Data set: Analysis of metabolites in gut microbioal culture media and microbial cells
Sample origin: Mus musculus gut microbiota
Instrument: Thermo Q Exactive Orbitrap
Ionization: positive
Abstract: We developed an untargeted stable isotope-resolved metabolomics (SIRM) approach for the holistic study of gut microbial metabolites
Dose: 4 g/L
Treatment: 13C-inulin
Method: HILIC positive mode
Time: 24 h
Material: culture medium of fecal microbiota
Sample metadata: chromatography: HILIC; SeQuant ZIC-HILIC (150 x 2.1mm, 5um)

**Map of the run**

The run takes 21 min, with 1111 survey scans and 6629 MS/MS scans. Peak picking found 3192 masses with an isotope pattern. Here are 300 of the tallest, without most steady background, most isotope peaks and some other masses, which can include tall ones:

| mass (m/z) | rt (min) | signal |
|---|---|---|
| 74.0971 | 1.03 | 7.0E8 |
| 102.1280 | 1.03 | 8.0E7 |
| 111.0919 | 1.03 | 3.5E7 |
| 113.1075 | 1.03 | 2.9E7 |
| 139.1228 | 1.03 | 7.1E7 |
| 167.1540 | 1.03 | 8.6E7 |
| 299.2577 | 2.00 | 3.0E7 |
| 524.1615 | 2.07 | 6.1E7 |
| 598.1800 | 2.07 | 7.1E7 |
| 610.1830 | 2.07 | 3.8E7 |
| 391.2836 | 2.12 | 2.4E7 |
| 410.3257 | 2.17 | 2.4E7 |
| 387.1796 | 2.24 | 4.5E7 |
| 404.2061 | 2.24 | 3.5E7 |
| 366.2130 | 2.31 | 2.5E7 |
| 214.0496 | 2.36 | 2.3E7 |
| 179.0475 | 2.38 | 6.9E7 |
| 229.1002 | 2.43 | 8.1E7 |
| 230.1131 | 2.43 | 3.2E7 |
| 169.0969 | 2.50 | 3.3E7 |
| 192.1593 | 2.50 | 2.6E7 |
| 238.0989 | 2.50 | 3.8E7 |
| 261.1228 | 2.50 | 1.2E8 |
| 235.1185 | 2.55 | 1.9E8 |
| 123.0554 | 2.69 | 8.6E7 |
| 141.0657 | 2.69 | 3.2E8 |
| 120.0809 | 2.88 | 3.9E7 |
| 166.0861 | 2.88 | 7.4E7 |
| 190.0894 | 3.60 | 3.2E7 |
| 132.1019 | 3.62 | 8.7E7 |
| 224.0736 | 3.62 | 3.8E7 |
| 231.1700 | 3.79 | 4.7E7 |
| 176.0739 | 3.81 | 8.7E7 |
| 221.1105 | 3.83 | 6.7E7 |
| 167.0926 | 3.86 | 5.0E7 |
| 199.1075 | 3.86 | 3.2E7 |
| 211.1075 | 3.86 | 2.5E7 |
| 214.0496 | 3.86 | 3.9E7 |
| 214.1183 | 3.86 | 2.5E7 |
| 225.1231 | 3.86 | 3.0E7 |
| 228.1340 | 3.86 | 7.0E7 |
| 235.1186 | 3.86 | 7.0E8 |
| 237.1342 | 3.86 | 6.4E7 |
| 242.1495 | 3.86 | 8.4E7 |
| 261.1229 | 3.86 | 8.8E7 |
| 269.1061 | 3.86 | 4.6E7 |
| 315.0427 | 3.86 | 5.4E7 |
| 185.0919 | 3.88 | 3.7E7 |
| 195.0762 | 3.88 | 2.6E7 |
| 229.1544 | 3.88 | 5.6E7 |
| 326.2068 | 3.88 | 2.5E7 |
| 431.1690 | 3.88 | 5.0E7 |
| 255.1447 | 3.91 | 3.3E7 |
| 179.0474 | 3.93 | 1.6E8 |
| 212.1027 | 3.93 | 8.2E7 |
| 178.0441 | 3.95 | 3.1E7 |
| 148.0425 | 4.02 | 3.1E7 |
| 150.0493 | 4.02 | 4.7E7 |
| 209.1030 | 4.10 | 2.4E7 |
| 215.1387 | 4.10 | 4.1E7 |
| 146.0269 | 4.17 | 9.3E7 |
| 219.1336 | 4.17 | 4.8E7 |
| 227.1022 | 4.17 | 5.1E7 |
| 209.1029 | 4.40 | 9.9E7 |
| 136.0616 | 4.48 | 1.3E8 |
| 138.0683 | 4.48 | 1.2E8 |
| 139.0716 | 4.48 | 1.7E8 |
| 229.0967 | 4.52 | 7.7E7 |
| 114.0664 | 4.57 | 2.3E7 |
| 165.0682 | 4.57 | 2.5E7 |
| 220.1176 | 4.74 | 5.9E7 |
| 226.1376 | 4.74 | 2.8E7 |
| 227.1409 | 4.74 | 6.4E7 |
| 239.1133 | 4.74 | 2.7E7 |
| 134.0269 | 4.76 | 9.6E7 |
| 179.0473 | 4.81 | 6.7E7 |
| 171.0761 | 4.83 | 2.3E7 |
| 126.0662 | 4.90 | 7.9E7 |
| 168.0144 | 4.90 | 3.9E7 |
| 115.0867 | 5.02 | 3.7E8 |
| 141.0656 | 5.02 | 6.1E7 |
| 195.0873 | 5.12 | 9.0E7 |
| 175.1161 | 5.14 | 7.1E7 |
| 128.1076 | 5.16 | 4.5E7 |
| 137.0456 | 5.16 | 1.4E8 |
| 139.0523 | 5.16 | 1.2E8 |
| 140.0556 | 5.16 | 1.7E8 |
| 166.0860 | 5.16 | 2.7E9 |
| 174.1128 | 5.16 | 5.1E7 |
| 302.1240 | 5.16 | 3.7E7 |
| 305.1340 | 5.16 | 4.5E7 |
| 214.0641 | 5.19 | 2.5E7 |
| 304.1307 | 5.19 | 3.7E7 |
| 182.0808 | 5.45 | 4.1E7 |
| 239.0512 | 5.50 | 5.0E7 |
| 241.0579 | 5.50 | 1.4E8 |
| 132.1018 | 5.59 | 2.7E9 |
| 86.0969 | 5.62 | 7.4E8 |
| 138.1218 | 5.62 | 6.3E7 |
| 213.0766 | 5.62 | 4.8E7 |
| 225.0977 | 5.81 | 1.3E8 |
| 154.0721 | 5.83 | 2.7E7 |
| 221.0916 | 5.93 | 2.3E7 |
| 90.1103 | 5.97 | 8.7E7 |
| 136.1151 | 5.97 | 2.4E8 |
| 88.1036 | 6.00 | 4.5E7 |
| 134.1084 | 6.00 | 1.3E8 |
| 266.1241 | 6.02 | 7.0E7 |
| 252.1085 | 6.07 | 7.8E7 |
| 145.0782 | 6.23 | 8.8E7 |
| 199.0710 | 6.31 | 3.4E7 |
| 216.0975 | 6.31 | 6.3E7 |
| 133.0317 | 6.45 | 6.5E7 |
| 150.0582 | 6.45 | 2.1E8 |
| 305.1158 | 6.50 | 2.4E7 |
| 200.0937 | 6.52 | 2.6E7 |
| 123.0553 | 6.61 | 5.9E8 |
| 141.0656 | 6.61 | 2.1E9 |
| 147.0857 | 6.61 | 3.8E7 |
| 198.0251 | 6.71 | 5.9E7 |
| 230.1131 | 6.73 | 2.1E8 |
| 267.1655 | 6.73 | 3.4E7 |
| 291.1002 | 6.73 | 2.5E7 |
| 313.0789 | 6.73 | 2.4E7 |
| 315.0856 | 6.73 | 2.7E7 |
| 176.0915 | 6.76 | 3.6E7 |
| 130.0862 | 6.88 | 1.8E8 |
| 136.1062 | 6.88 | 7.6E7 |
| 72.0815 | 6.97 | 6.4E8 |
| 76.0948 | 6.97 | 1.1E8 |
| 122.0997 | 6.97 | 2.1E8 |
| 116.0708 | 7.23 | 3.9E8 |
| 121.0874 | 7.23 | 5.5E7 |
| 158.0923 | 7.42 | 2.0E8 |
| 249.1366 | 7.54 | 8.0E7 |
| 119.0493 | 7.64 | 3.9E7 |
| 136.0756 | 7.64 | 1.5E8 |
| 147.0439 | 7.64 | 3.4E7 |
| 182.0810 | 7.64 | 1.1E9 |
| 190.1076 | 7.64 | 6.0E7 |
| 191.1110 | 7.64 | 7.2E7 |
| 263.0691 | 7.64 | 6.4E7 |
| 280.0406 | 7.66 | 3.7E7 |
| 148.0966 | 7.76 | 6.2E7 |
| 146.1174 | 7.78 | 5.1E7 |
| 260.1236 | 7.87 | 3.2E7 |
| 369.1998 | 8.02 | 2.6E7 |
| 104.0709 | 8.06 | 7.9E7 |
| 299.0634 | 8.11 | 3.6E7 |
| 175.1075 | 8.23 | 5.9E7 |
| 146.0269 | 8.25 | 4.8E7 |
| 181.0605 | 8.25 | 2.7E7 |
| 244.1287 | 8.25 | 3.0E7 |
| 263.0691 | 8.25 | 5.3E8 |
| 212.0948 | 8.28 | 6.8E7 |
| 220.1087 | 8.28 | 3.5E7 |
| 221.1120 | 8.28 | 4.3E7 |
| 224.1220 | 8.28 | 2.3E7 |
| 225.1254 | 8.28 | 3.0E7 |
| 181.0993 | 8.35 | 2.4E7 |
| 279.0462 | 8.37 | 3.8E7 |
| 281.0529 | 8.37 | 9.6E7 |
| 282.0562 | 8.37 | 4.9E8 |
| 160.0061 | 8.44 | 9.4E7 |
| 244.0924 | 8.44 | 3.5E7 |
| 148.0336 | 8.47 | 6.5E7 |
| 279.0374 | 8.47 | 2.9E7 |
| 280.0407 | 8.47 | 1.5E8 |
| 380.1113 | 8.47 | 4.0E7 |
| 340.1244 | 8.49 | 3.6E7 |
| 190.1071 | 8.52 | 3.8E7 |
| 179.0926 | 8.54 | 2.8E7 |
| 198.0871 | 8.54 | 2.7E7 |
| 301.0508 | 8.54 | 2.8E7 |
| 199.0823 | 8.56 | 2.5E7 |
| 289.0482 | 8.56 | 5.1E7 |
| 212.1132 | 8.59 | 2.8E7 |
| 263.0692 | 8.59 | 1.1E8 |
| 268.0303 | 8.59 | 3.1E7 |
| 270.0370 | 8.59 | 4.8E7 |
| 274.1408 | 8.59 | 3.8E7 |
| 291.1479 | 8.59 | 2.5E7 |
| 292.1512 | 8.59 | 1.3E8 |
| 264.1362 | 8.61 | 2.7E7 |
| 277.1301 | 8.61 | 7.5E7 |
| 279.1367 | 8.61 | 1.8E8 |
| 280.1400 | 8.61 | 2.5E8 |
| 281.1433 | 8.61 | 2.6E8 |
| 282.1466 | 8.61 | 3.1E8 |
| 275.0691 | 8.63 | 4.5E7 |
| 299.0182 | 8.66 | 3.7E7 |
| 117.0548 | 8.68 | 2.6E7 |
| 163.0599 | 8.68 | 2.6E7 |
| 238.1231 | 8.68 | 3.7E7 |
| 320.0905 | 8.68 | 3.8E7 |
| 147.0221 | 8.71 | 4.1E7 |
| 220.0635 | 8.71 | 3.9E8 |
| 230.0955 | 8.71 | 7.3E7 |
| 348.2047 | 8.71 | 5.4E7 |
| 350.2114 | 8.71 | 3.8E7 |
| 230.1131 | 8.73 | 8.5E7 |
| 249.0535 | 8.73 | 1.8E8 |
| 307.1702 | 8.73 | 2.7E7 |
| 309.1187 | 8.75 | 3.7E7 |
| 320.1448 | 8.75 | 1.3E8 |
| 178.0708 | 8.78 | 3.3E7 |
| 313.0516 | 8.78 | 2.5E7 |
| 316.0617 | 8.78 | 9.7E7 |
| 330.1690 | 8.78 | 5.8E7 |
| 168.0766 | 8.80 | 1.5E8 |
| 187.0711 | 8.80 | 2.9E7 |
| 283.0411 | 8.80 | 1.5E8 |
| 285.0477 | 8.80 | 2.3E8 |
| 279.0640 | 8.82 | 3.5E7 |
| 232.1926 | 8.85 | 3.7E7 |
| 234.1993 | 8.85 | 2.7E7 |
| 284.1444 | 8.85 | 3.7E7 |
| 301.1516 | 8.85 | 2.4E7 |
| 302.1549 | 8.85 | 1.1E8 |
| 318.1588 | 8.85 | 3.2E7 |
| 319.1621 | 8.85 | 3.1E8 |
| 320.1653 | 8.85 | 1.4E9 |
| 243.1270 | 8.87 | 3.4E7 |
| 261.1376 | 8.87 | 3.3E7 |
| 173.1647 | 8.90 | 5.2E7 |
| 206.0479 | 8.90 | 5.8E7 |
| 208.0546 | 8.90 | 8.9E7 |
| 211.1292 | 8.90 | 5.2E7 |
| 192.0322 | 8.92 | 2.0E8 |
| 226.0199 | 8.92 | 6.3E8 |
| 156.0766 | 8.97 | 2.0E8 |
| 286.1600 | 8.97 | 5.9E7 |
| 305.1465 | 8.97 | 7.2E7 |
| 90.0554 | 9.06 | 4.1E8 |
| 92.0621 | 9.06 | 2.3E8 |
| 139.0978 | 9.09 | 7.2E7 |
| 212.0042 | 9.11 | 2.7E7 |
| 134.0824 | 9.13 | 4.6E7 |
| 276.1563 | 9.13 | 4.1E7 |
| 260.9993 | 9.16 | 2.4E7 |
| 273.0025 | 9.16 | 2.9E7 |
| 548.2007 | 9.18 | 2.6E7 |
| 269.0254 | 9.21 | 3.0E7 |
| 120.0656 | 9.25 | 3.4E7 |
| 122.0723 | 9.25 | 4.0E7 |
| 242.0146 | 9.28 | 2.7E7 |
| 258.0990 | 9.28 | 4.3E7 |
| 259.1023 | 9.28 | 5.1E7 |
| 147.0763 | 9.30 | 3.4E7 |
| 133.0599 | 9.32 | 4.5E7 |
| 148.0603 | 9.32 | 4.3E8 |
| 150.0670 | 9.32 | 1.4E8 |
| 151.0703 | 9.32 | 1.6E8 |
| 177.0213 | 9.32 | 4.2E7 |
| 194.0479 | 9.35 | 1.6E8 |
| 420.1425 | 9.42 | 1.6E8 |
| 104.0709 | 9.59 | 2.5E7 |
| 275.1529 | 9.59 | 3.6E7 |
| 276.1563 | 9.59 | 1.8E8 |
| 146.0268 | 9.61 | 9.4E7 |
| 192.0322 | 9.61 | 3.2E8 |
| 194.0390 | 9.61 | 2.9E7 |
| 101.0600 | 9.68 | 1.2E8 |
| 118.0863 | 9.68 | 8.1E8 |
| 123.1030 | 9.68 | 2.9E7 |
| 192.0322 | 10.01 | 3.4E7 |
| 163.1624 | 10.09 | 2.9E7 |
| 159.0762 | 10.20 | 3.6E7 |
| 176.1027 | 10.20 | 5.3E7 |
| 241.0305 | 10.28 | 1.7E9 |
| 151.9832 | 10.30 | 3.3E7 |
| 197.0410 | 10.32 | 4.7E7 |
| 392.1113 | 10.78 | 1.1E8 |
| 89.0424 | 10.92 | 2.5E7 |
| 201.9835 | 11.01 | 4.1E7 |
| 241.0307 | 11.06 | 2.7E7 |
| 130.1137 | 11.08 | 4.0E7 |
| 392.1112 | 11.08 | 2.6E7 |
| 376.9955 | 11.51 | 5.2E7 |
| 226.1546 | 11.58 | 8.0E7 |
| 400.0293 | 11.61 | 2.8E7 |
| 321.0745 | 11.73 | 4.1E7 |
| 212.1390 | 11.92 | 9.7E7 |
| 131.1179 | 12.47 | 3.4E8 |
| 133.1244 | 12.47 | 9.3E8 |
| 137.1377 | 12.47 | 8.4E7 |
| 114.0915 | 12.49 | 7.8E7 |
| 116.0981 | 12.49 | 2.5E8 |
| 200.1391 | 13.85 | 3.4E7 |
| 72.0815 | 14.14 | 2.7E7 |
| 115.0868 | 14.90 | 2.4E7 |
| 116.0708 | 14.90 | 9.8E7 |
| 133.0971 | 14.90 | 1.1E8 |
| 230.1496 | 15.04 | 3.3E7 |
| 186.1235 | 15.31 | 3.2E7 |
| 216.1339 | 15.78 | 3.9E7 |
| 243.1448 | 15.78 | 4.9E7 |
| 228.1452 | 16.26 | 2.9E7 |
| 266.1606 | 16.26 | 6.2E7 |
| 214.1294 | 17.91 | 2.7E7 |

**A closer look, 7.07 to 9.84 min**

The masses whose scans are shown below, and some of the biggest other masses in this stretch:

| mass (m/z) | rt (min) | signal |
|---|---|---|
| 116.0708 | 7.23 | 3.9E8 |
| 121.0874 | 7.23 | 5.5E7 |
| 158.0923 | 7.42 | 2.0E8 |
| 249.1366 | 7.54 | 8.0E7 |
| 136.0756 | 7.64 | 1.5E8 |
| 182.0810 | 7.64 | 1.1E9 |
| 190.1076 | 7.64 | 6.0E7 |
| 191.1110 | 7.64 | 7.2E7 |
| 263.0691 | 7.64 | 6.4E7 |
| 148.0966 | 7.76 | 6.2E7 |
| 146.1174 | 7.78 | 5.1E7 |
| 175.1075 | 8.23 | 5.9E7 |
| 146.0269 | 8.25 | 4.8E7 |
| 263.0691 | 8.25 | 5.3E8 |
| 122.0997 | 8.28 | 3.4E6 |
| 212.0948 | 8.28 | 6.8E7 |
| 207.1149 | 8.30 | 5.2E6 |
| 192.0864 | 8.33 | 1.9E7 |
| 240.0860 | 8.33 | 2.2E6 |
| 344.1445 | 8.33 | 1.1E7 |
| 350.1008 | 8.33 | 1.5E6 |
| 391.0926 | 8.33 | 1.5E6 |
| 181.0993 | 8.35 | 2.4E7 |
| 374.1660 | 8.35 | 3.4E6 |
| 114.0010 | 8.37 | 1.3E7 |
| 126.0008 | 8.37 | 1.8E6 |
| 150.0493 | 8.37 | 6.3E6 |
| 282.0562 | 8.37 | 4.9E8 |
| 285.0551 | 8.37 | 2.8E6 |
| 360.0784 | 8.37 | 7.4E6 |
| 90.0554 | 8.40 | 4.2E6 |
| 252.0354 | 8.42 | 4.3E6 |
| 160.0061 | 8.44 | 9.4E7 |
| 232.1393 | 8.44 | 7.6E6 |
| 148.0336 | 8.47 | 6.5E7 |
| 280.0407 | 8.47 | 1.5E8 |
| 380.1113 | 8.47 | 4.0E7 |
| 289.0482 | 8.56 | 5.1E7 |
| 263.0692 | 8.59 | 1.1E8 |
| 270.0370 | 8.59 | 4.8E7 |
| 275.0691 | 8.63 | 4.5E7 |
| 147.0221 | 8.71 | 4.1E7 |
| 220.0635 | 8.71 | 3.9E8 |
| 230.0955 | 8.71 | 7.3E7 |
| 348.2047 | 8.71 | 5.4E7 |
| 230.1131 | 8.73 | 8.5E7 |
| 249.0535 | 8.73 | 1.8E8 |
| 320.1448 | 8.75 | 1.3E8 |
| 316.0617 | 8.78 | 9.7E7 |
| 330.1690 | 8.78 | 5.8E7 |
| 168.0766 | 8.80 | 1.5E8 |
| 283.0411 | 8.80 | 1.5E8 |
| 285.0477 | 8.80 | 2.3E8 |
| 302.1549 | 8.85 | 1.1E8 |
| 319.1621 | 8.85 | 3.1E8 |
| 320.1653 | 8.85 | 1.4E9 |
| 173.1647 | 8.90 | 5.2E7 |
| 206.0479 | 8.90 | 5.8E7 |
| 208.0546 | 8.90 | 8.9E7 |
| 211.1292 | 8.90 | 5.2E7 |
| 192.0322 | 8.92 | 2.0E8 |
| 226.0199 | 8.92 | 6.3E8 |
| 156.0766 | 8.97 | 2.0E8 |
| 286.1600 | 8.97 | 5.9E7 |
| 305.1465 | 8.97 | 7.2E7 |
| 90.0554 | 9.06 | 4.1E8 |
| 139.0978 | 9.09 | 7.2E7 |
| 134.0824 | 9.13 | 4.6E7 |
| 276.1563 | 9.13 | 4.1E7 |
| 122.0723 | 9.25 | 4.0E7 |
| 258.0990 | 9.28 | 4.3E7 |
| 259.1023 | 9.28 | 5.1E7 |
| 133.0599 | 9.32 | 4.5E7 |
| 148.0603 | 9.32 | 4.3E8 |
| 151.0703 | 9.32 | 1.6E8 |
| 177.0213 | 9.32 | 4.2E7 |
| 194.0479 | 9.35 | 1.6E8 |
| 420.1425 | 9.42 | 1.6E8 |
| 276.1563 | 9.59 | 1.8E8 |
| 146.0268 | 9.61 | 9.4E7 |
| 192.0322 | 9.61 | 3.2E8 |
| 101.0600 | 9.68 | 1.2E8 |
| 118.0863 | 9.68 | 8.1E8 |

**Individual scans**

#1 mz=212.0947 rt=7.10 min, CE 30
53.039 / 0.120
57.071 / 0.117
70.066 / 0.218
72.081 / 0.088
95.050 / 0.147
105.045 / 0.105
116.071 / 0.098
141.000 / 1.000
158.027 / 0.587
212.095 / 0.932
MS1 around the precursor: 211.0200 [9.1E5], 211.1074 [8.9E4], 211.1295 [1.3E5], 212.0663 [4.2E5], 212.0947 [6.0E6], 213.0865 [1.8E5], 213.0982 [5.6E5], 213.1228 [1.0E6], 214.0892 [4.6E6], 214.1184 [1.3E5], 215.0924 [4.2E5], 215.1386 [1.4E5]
Tentative composition C7H18NO4S+.

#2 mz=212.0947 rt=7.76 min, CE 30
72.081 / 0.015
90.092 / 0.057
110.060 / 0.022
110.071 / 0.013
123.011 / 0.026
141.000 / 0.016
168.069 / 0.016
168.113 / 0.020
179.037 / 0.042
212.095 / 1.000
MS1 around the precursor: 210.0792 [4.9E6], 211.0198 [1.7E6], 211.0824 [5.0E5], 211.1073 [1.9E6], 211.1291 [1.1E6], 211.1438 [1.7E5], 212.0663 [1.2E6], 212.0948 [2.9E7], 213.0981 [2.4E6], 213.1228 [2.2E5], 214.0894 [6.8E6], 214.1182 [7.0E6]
[M+H]+ of C7H17NO4S; best candidate, uncertain: C[N+](C)(CCO)CCCS(=O)(=O)[O-]. Confidence 0.63. Class: Organic sulfonic acids and derivatives.
Annotated peaks:
  212.095 C7H18NO4S+ (precursor)
  168.069 C5H14NO3S+ (C2H4O lost)
  123.011 C3H7O3S+ (C4H11NO lost)
  110.060 C6H8NO+
  90.092 C4H12NO+ (C3H6O3S lost)
  72.081 C4H10N+ (C3H8O4S lost)
Possible structures for C7H17NO4S [M+H]+ (probability):
  0.63 C[N+](C)(CCO)CCCS(=O)(=O)[O-]
  0.37 none of these

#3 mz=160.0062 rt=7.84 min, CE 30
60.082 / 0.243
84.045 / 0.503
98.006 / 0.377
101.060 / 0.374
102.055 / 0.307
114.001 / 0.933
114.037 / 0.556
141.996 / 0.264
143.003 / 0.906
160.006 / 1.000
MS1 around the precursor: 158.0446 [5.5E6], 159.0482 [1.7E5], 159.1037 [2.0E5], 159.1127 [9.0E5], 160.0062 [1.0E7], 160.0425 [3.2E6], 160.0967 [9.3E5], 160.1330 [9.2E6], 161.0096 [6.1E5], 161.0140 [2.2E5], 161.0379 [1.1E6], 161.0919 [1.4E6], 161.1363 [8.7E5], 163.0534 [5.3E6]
C5H6NO3S+; most likely C5H5NO3S as [M+H]+. No structure assigned. Confidence 0.79. The spectrum may be mixed.
Annotated peaks:
  160.006 C5H6NO3S+ (precursor)
  143.003 C5H5NO2S+•
  141.996 C5H4NO2S+ (H2O lost)
  114.001 C4H4NOS+ (CH2O2 lost)
  98.006 C4H4NS+ (CH2O3 lost)
  84.045 C4H6NO+ (CO2S lost)
Possible structures for C5H5NO3S [M+H]+ (probability):
  0.18 O=C(O)C1=NC=CS(O)=C1 (in silico)
  0.82 none of these

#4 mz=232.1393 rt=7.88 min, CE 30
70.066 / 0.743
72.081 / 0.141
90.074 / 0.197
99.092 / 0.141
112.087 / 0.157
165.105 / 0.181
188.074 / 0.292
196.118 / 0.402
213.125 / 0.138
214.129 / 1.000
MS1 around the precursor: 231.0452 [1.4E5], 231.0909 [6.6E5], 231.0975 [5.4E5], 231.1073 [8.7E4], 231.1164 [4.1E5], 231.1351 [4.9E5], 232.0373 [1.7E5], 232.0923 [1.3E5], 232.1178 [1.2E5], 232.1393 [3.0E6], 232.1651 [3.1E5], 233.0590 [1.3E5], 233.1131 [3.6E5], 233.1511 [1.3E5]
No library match. Formula: undetermined. Mass differences fit H2O to 214.129, 2 H2O to 196.118. By mass alone: 112.087 C5H10N3+, 99.092 C5H11N2+, 72.081 C4H10N+.

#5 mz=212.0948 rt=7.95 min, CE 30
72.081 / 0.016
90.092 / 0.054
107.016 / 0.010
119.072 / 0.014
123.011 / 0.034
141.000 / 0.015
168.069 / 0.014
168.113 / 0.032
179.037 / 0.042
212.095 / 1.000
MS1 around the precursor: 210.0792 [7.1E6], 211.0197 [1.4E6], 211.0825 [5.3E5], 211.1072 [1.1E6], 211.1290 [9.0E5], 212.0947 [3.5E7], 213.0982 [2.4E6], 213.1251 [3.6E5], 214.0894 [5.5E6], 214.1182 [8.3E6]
[M+H]+ of C7H17NO4S; best candidate, uncertain: C[N+](C)(CCO)CCCS(=O)(=O)[O-]. Confidence 0.63. Class: Organic sulfonic acids and derivatives.
Annotated peaks:
  212.095 C7H18NO4S+ (precursor)
  168.069 C5H14NO3S+ (C2H4O lost)
  123.011 C3H7O3S+ (C4H11NO lost)
  107.016 C3H7O2S+ (C4H11NO2 lost)
  90.092 C4H12NO+ (C3H6O3S lost)
  72.081 C4H10N+ (C3H8O4S lost)
Possible structures for C7H17NO4S [M+H]+ (probability):
  0.63 C[N+](C)(CCO)CCCS(=O)(=O)[O-]
  0.37 none of these

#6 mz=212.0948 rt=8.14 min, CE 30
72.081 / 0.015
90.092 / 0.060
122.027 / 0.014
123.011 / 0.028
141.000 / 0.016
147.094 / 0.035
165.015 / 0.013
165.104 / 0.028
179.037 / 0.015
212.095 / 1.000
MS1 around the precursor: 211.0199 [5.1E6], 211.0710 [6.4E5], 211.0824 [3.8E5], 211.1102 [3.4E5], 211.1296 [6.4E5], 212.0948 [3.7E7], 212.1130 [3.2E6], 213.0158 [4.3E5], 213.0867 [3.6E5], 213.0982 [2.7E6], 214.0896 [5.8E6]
The ion is C7H18NO4S+.

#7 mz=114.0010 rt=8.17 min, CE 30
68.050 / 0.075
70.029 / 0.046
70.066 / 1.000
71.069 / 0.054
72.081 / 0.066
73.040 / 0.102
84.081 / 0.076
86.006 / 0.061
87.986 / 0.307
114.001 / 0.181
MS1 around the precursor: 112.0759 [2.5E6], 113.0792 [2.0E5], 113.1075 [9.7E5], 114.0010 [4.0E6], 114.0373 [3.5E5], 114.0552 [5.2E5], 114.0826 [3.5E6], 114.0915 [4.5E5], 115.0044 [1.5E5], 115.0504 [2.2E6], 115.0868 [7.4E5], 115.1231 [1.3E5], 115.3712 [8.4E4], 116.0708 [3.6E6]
The ion is C4H4NOS+. Possibly formed in the source. Much of the strong signal is not assigned to this ion. The spectrum may be mixed.

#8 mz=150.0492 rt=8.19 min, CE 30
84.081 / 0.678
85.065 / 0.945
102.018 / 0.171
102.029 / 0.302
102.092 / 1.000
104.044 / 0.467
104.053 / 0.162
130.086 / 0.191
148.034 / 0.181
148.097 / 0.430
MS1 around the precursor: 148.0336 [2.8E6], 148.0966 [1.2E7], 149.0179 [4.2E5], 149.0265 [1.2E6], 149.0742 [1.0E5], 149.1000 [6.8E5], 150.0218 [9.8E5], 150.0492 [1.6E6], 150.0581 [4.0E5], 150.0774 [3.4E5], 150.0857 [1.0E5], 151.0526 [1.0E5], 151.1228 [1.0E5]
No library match. Formula: undetermined. Mass differences fit CH2O2 to 104.044. The spectrum may be mixed.

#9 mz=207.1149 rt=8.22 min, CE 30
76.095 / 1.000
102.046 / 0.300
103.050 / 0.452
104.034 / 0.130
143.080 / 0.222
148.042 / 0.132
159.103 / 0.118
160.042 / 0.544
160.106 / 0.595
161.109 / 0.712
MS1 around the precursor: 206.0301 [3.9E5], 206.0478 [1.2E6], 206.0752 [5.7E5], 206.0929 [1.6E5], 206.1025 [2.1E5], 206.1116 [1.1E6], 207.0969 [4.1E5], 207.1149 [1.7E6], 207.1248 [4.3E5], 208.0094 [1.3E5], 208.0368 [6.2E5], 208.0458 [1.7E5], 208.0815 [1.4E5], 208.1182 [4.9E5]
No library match. Formula: undetermined. Mass differences fit CH2O2 to 161.109, C3H9N to 148.042.

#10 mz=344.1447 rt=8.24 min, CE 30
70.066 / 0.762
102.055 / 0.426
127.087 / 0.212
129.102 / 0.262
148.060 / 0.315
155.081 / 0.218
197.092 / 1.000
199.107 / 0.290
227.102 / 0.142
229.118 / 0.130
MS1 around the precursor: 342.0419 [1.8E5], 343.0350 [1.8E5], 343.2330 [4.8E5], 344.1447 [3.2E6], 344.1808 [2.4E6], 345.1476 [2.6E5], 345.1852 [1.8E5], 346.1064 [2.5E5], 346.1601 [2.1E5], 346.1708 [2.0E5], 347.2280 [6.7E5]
C14H22N3O7+; most likely C14H21N3O7 as [M+H]+. No structure assigned. Confidence 0.97.
Annotated peaks:
  229.118 C10H17N2O4+ (C4H5NO3 lost)
  227.102 C10H15N2O4+ (C4H7NO3 lost)
  199.107 C9H15N2O3+ (C5H7NO4 lost)
  197.092 C9H13N2O3+ (C5H9NO4 lost)
  155.081 C7H11N2O2+ (C7H11NO5 lost)
  148.060 C5H10NO4+ (C9H12N2O3 lost)
  129.102 C6H13N2O+
  127.087 C6H11N2O+
  102.055 C4H8NO2+
  70.066 C4H8N+

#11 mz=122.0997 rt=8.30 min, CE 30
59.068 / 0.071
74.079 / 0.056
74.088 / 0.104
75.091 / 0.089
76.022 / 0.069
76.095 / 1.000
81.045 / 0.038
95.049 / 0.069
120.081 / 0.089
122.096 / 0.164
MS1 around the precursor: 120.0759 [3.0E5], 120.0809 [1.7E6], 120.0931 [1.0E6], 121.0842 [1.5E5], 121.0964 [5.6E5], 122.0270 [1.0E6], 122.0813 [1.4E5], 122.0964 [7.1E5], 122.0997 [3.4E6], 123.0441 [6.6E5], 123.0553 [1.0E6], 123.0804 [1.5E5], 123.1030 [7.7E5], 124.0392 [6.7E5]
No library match. Formula: undetermined. Mass differences fit CH2O2 to 76.095.

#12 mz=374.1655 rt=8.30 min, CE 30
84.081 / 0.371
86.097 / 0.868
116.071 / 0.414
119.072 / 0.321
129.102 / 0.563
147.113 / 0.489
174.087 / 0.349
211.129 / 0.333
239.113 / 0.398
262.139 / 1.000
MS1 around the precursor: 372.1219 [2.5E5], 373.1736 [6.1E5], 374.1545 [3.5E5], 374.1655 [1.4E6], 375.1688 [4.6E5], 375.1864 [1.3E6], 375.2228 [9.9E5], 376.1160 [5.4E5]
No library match. Formula: undetermined. By mass alone: 174.087 C6H12N3O3+, 147.113 C6H15N2O2+, 129.102 C6H13N2O+, 116.071 C5H10NO2+, 86.097 C5H12N+, 84.081 C5H10N+.

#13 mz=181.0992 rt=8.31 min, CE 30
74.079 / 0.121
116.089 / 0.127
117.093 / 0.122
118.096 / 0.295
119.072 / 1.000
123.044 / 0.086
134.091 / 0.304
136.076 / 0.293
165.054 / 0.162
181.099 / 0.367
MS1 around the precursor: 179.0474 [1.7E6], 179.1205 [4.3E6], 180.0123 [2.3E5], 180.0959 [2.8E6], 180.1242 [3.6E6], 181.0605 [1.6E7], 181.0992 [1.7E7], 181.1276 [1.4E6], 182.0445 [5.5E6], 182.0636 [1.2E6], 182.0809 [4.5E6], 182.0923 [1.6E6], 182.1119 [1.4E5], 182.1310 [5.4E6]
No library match. Formula: undetermined. The spectrum may be mixed.

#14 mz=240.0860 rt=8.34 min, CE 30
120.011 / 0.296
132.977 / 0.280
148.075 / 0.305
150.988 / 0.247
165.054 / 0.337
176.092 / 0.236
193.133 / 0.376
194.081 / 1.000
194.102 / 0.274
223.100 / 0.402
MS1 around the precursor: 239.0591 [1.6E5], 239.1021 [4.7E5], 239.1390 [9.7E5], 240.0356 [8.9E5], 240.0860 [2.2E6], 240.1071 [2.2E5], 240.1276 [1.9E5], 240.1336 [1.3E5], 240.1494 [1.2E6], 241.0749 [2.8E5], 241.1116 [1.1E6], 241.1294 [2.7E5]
[M+H]+ of C11H13NO5; a weak lead is 2-(carboxymethylamino)-3-(4-hydroxyphenyl)propanoic acid, O=C(O)CNC(Cc1ccc(O)cc1)C(=O)O or something close to it. The spectrum may be mixed.

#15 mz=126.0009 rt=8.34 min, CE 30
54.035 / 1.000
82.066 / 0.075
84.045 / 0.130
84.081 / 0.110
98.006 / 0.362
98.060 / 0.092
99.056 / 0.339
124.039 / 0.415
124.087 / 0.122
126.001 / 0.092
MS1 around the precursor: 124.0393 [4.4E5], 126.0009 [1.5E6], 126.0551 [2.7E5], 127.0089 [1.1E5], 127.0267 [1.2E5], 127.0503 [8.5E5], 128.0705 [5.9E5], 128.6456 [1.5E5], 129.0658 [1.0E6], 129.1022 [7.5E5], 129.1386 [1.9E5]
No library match. Formula: undetermined. Mass differences fit CO to 98.006.

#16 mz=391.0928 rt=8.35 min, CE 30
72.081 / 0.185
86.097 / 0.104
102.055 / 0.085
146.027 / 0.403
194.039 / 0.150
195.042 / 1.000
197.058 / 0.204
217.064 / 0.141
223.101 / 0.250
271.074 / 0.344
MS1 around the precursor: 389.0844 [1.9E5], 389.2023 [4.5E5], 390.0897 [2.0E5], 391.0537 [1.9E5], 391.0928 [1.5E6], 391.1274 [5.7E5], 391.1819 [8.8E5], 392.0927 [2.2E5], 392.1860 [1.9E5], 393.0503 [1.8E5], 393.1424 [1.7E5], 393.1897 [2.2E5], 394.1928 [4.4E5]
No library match. Candidate ion formulas, none certain: C16H20N2NaO6S+ 0.17. By mass alone: 102.055 C4H8NO2+, 86.097 C5H12N+, 72.081 C4H10N+. The spectrum may be mixed.

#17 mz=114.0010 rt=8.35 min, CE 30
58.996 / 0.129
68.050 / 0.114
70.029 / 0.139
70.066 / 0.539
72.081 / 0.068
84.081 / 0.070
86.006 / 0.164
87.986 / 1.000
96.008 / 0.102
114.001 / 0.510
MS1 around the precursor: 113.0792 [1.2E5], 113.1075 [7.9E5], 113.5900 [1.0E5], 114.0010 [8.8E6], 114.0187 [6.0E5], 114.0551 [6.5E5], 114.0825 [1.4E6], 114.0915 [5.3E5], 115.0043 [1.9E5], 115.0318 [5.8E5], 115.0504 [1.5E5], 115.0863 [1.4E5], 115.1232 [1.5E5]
The ion is C4H4NOS+. Possibly formed in the source. Confidence 0.97.
Annotated peaks:
  114.001 C4H4NOS+ (precursor)
  87.986 C2H2NOS+ (C2H2 lost)
  86.006 C3H4NS+ (CO lost)
  70.029 C3H4NO+ (CS lost)
  58.996 C2H3S+ (C2HNO lost)

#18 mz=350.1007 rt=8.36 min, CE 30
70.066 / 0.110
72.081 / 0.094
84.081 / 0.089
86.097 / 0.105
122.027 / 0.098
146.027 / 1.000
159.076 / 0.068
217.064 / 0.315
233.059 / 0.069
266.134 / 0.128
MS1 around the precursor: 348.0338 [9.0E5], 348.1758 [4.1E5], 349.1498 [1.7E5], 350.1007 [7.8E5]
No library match. Candidate ion formulas, none certain: C12H20N3O7S+ 0.51. Top candidate: [M+H]+ of C12H19N3O7S. Assuming C12H20N3O7S+: peaks explained: 233.059 C8H13N2O4S+, 217.064 C8H13N2O3S+, 159.076 C6H11N2O3+, 146.027 C5H8NO2S+, 122.027 C3H8NO2S+, 86.097 C5H12N+, 84.081 C5H10N+, 72.081 C4H10N+, 70.066 C4H8N+.

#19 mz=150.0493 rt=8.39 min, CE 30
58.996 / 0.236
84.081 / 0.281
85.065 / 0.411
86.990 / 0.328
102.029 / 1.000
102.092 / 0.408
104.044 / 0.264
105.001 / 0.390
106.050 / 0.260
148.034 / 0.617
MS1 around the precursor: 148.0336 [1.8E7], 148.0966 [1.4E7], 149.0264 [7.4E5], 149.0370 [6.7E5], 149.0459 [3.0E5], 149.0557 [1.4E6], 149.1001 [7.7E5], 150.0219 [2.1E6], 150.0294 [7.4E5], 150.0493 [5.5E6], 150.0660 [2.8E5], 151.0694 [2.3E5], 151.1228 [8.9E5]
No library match. Formula: undetermined. Mass differences fit CH2O2 to 104.044. By mass alone: 106.050 C3H8NO3+.

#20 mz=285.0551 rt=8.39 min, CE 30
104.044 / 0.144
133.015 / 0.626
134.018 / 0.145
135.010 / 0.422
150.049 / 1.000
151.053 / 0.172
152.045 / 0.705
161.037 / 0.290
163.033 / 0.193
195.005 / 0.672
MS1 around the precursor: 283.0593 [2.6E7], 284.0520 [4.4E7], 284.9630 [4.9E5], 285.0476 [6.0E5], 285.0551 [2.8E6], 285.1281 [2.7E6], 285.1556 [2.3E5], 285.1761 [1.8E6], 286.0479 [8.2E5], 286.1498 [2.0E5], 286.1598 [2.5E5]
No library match. Formula: undetermined. The spectrum may be mixed.

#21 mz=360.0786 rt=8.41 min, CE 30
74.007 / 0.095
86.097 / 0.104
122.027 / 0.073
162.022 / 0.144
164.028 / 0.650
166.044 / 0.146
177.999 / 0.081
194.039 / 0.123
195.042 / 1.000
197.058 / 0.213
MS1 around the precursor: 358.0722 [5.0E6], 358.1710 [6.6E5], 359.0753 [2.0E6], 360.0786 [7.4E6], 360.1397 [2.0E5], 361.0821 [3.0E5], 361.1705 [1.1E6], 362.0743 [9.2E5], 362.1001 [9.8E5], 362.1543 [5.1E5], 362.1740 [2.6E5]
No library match. Formula: undetermined. By mass alone: 86.097 C5H12N+.

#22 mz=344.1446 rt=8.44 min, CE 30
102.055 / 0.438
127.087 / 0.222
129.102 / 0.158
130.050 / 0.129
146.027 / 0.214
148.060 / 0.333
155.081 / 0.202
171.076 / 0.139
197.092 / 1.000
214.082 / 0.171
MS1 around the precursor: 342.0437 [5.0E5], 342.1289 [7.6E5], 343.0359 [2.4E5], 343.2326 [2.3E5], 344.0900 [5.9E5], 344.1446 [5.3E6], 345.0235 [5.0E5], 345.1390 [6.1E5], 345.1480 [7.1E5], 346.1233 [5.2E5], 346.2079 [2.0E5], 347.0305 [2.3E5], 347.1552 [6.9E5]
C14H22N3O7+; most likely C14H21N3O7 as [M+H]+. No structure assigned. Confidence 0.94.
Annotated peaks:
  214.082 C8H12N3O4+ (C6H10O3 lost)
  197.092 C9H13N2O3+ (C5H9NO4 lost)
  171.076 C7H11N2O3+ (C7H11NO4 lost)
  155.081 C7H11N2O2+ (C7H11NO5 lost)
  148.060 C5H10NO4+ (C9H12N2O3 lost)
  130.050 C5H8NO3+
  129.102 C6H13N2O+
  127.087 C6H11N2O+
  102.055 C4H8NO2+

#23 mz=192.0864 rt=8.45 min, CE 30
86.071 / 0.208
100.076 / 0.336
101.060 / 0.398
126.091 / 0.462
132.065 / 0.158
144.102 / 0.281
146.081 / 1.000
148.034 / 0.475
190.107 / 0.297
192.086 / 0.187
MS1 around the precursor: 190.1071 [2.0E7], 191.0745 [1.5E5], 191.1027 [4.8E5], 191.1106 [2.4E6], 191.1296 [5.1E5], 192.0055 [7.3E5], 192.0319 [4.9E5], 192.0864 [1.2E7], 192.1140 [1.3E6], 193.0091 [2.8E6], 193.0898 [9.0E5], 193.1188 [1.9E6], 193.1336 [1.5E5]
The ion is C7H14NO5+. Another ion of the same compound would help confirm this. Confidence 0.98.
Annotated peaks:
  192.086 C7H14NO5+ (precursor)
  146.081 C6H12NO3+ (CH2O2 lost)
  132.065 C5H10NO3+ (C2H4O2 lost)
  101.060 C5H9O2+ (C2H5NO3 lost)
  100.076 C5H10NO+ (C2H4O4 lost)

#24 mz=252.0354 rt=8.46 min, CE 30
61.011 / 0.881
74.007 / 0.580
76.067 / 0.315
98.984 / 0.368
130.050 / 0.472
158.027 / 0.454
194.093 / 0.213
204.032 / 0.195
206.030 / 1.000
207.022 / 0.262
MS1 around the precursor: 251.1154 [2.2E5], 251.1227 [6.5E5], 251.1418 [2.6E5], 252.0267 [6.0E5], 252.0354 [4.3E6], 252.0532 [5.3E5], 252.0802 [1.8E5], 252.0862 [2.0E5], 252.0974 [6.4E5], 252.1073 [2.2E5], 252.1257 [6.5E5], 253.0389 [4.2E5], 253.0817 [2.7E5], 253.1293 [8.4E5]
C8H14NO4S2+; most likely C8H13NO4S2 as [M+H]+. No structure assigned. Confidence 0.76.
Annotated peaks:
  206.030 C7H12NO2S2+ (CH2O2 lost)
  204.032 C7H10NO4S+ (CH4S lost)
  158.027 C6H8NO2S+ (C2H6O2S lost)
  130.050 C5H8NO3+ (C3H6OS2 lost)
  74.007 C2H4NS+ (C6H10O4S lost)
  61.011 C2H5S+ (C6H9NO4S lost)

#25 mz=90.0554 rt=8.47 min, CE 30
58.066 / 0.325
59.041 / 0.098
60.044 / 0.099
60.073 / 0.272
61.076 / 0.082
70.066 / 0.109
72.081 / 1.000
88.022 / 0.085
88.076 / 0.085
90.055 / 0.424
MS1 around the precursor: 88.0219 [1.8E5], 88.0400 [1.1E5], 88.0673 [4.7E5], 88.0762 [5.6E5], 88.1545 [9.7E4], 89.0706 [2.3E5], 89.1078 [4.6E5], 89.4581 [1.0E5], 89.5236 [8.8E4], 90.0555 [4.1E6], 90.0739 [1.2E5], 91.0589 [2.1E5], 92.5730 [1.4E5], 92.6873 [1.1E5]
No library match. Formula: undetermined. By mass alone: 60.044 C2H6NO+.

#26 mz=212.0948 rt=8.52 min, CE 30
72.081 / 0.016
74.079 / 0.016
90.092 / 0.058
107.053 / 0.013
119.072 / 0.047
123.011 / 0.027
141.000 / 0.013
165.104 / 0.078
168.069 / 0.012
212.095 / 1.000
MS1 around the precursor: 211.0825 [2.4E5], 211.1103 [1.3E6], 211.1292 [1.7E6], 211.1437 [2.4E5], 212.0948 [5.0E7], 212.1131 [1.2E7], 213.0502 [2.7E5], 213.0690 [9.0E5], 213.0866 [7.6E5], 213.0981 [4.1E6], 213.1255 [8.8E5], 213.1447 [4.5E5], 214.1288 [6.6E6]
C7H18NO4S+; most likely C7H17NO4S as [M+H]+. No structure assigned.

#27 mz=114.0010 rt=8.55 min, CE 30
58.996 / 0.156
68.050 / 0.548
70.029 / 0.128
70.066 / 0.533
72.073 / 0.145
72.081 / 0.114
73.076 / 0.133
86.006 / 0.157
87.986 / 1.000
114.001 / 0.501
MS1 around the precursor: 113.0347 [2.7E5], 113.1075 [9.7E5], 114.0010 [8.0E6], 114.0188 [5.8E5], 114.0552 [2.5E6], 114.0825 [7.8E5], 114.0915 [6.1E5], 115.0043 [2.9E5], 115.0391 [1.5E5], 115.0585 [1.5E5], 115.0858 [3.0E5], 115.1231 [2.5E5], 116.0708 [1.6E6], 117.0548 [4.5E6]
The ion is C4H4NOS+. Possibly formed in the source.

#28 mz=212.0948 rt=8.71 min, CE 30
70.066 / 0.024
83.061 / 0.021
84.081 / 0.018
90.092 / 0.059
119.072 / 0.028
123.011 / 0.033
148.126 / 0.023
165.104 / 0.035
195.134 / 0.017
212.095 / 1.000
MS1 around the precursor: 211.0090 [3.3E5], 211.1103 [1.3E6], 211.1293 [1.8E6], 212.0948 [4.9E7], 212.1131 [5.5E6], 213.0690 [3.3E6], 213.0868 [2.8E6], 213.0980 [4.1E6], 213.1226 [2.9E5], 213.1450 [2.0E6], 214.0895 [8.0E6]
Tentative composition C7H18NO4S+. Confidence 0.58.
Annotated peaks:
  212.095 C7H18NO4S+ (precursor)
  123.011 C3H7O3S+ (C4H11NO lost)
  90.092 C4H12NO+ (C3H6O3S lost)
  84.081 C5H10N+
  70.066 C4H8N+
Possible structures for C7H17NO4S [M+H]+ (probability):
  0.30 C[N+](C)(CCO)CCCS(=O)(=O)[O-]
  0.70 none of these

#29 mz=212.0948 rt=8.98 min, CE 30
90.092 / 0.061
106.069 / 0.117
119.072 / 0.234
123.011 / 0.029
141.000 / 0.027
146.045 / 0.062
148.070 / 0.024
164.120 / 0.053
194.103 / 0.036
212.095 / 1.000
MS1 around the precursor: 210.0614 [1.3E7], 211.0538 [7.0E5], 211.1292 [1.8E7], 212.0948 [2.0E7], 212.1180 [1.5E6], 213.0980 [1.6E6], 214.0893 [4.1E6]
The ion is C7H18NO4S+. This scan alone may not settle the call.

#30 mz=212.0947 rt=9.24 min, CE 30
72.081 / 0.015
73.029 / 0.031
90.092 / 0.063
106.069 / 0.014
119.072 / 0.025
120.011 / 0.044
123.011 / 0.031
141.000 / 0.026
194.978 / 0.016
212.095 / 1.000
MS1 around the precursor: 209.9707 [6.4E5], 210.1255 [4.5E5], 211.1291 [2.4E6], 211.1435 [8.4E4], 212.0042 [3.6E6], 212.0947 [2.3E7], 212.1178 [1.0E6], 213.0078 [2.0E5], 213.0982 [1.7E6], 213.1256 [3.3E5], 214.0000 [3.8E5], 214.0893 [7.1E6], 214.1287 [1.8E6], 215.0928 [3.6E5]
The ion is C7H18NO4S+. Confidence 0.94. Class: Organic sulfonic acids and derivatives.
Annotated peaks:
  212.095 C7H18NO4S+ (precursor)
  123.011 C3H7O3S+ (C4H11NO lost)
  106.069 C4H12NS+ (C3H6O4 lost)
  90.092 C4H12NO+ (C3H6O3S lost)
  73.029 C3H5O2+
  72.081 C4H10N+ (C3H8O4S lost)
Possible structures for C7H17NO4S [M+H]+ (probability):
  0.42 C[N+](C)(CCO)CCCS(=O)(=O)[O-]
  0.58 none of these

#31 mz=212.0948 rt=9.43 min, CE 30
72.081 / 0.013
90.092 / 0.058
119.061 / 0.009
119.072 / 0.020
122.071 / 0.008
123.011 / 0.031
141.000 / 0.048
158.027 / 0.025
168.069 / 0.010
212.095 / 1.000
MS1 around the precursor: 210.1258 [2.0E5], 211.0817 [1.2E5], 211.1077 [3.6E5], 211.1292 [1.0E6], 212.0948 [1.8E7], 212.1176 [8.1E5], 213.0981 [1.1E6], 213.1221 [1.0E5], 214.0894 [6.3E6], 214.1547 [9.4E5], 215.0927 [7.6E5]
Tentative composition C7H18NO4S+. Confidence 0.78.
Annotated peaks:
  212.095 C7H18NO4S+ (precursor)
  168.069 C5H14NO3S+ (C2H4O lost)
  123.011 C3H7O3S+ (C4H11NO lost)
  90.092 C4H12NO+ (C3H6O3S lost)
  72.081 C4H10N+ (C3H8O4S lost)
Possible structures for C7H17NO4S [M+H]+ (probability):
  0.28 C[N+](C)(CCO)CCCS(=O)(=O)[O-]
  0.03 CCN(CCO)CCCS(=O)(=O)O (in silico)
  0.69 none of these

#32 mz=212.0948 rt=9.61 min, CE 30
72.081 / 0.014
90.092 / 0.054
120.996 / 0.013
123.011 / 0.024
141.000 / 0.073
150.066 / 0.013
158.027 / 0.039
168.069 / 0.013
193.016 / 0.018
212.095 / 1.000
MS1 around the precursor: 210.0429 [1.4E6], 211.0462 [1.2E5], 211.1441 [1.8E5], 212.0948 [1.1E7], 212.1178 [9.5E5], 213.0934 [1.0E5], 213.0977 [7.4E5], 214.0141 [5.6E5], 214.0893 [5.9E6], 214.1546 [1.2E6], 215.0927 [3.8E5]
Tentative composition C7H18NO4S+.

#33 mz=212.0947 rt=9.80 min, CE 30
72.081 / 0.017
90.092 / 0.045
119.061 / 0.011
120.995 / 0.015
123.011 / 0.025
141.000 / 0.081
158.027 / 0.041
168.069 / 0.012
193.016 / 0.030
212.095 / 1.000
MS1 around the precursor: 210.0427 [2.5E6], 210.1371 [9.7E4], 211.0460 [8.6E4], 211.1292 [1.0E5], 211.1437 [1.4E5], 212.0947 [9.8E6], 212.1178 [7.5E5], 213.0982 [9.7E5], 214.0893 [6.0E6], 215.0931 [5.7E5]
Tentative composition C7H18NO4S+.

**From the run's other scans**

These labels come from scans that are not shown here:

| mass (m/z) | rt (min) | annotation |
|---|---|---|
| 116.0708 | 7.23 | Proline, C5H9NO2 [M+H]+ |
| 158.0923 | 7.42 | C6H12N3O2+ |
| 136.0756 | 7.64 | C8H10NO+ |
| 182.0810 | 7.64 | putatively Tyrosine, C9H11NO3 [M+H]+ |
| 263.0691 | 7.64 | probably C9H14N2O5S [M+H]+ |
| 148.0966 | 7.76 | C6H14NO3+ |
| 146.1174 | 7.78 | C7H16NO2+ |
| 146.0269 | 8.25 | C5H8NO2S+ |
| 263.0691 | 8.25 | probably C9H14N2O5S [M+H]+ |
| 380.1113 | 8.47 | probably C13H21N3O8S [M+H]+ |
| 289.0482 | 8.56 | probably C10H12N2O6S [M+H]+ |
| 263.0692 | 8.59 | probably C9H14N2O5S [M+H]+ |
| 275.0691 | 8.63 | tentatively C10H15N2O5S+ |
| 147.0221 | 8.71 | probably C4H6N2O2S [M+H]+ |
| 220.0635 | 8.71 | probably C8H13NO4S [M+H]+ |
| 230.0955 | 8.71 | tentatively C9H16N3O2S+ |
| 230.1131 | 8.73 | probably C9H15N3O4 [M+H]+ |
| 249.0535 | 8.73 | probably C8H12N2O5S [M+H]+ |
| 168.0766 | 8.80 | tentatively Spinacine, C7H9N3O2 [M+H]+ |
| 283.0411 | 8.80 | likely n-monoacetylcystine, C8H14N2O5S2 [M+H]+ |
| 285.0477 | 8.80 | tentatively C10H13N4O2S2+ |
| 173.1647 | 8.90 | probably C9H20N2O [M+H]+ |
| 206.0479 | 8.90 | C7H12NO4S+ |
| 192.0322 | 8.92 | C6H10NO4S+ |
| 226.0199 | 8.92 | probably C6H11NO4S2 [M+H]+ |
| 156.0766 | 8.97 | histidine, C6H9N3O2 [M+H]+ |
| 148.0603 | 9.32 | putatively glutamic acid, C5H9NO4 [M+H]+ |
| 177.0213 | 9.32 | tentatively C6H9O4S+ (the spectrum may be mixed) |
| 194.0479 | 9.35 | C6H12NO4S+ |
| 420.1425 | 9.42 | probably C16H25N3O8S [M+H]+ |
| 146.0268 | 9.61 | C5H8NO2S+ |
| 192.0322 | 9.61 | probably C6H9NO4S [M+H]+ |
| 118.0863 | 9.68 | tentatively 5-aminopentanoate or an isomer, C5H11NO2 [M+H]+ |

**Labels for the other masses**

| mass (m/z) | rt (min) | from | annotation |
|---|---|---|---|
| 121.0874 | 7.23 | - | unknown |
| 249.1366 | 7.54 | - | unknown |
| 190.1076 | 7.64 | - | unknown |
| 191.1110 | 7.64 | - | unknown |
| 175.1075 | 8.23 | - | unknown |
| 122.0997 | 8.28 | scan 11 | unknown |
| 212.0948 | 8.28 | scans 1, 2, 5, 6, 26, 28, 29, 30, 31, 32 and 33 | tentatively C[N+](C)(CCO)CCCS(=O)(=O)[O-], C7H17NO4S [M+H]+, usually a lab contaminant |
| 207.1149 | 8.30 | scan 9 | unknown |
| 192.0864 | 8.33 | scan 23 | probably C7H14NO5+ |
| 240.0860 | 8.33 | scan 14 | tentatively 2-(carboxymethylamino)-3-(4-hydroxyphenyl)propanoic acid or an isomer, C11H13NO5 [M+H]+ (the spectrum may be mixed) |
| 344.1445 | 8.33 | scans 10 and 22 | probably C14H21N3O7 [M+H]+ |
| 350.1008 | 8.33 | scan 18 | unknown |
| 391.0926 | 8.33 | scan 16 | unknown |
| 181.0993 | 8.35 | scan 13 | unknown |
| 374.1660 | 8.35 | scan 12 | unknown |
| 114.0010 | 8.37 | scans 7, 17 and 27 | probably C4H4NOS+ (the spectrum may be mixed) |
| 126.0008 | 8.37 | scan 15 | unknown |
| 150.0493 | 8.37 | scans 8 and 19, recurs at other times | unknown (perhaps background, or a peak's tail) |
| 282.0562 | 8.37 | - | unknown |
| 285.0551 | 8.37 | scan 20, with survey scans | probably an isotope peak of 282.0562 |
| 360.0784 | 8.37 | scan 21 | unknown |
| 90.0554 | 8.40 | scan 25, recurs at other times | unknown (perhaps background, or a peak's tail) |
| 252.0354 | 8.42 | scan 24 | probably C8H13NO4S2 [M+H]+ |
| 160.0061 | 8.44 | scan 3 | probably C5H5NO3S [M+H]+ (the spectrum may be mixed) |
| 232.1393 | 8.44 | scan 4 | unknown |
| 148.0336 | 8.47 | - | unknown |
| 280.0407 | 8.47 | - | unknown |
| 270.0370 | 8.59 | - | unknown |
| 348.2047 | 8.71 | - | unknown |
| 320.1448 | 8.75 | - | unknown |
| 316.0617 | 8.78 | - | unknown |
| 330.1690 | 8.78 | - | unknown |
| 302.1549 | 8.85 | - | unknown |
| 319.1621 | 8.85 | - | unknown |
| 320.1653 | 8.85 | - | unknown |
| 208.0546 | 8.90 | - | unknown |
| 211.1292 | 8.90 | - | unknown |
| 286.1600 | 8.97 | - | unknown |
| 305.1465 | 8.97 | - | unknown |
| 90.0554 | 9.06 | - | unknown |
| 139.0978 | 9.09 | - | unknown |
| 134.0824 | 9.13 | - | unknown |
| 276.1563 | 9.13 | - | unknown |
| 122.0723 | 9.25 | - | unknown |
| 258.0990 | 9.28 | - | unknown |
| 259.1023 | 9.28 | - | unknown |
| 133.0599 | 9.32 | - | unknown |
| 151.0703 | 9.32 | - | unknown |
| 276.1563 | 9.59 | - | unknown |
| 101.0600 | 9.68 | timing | probably [M+H-NH3]+ of the molecule that gives 118.0863 (tentatively 5-aminopentanoate or an isomer) |

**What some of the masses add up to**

- At 9.68 min, 2 masses probably come from one molecule, tentatively 5-aminopentanoate or an isomer (C5H11NO2): 118.0863 [M+H]+ and 101.0600 [M+H-NH3]+.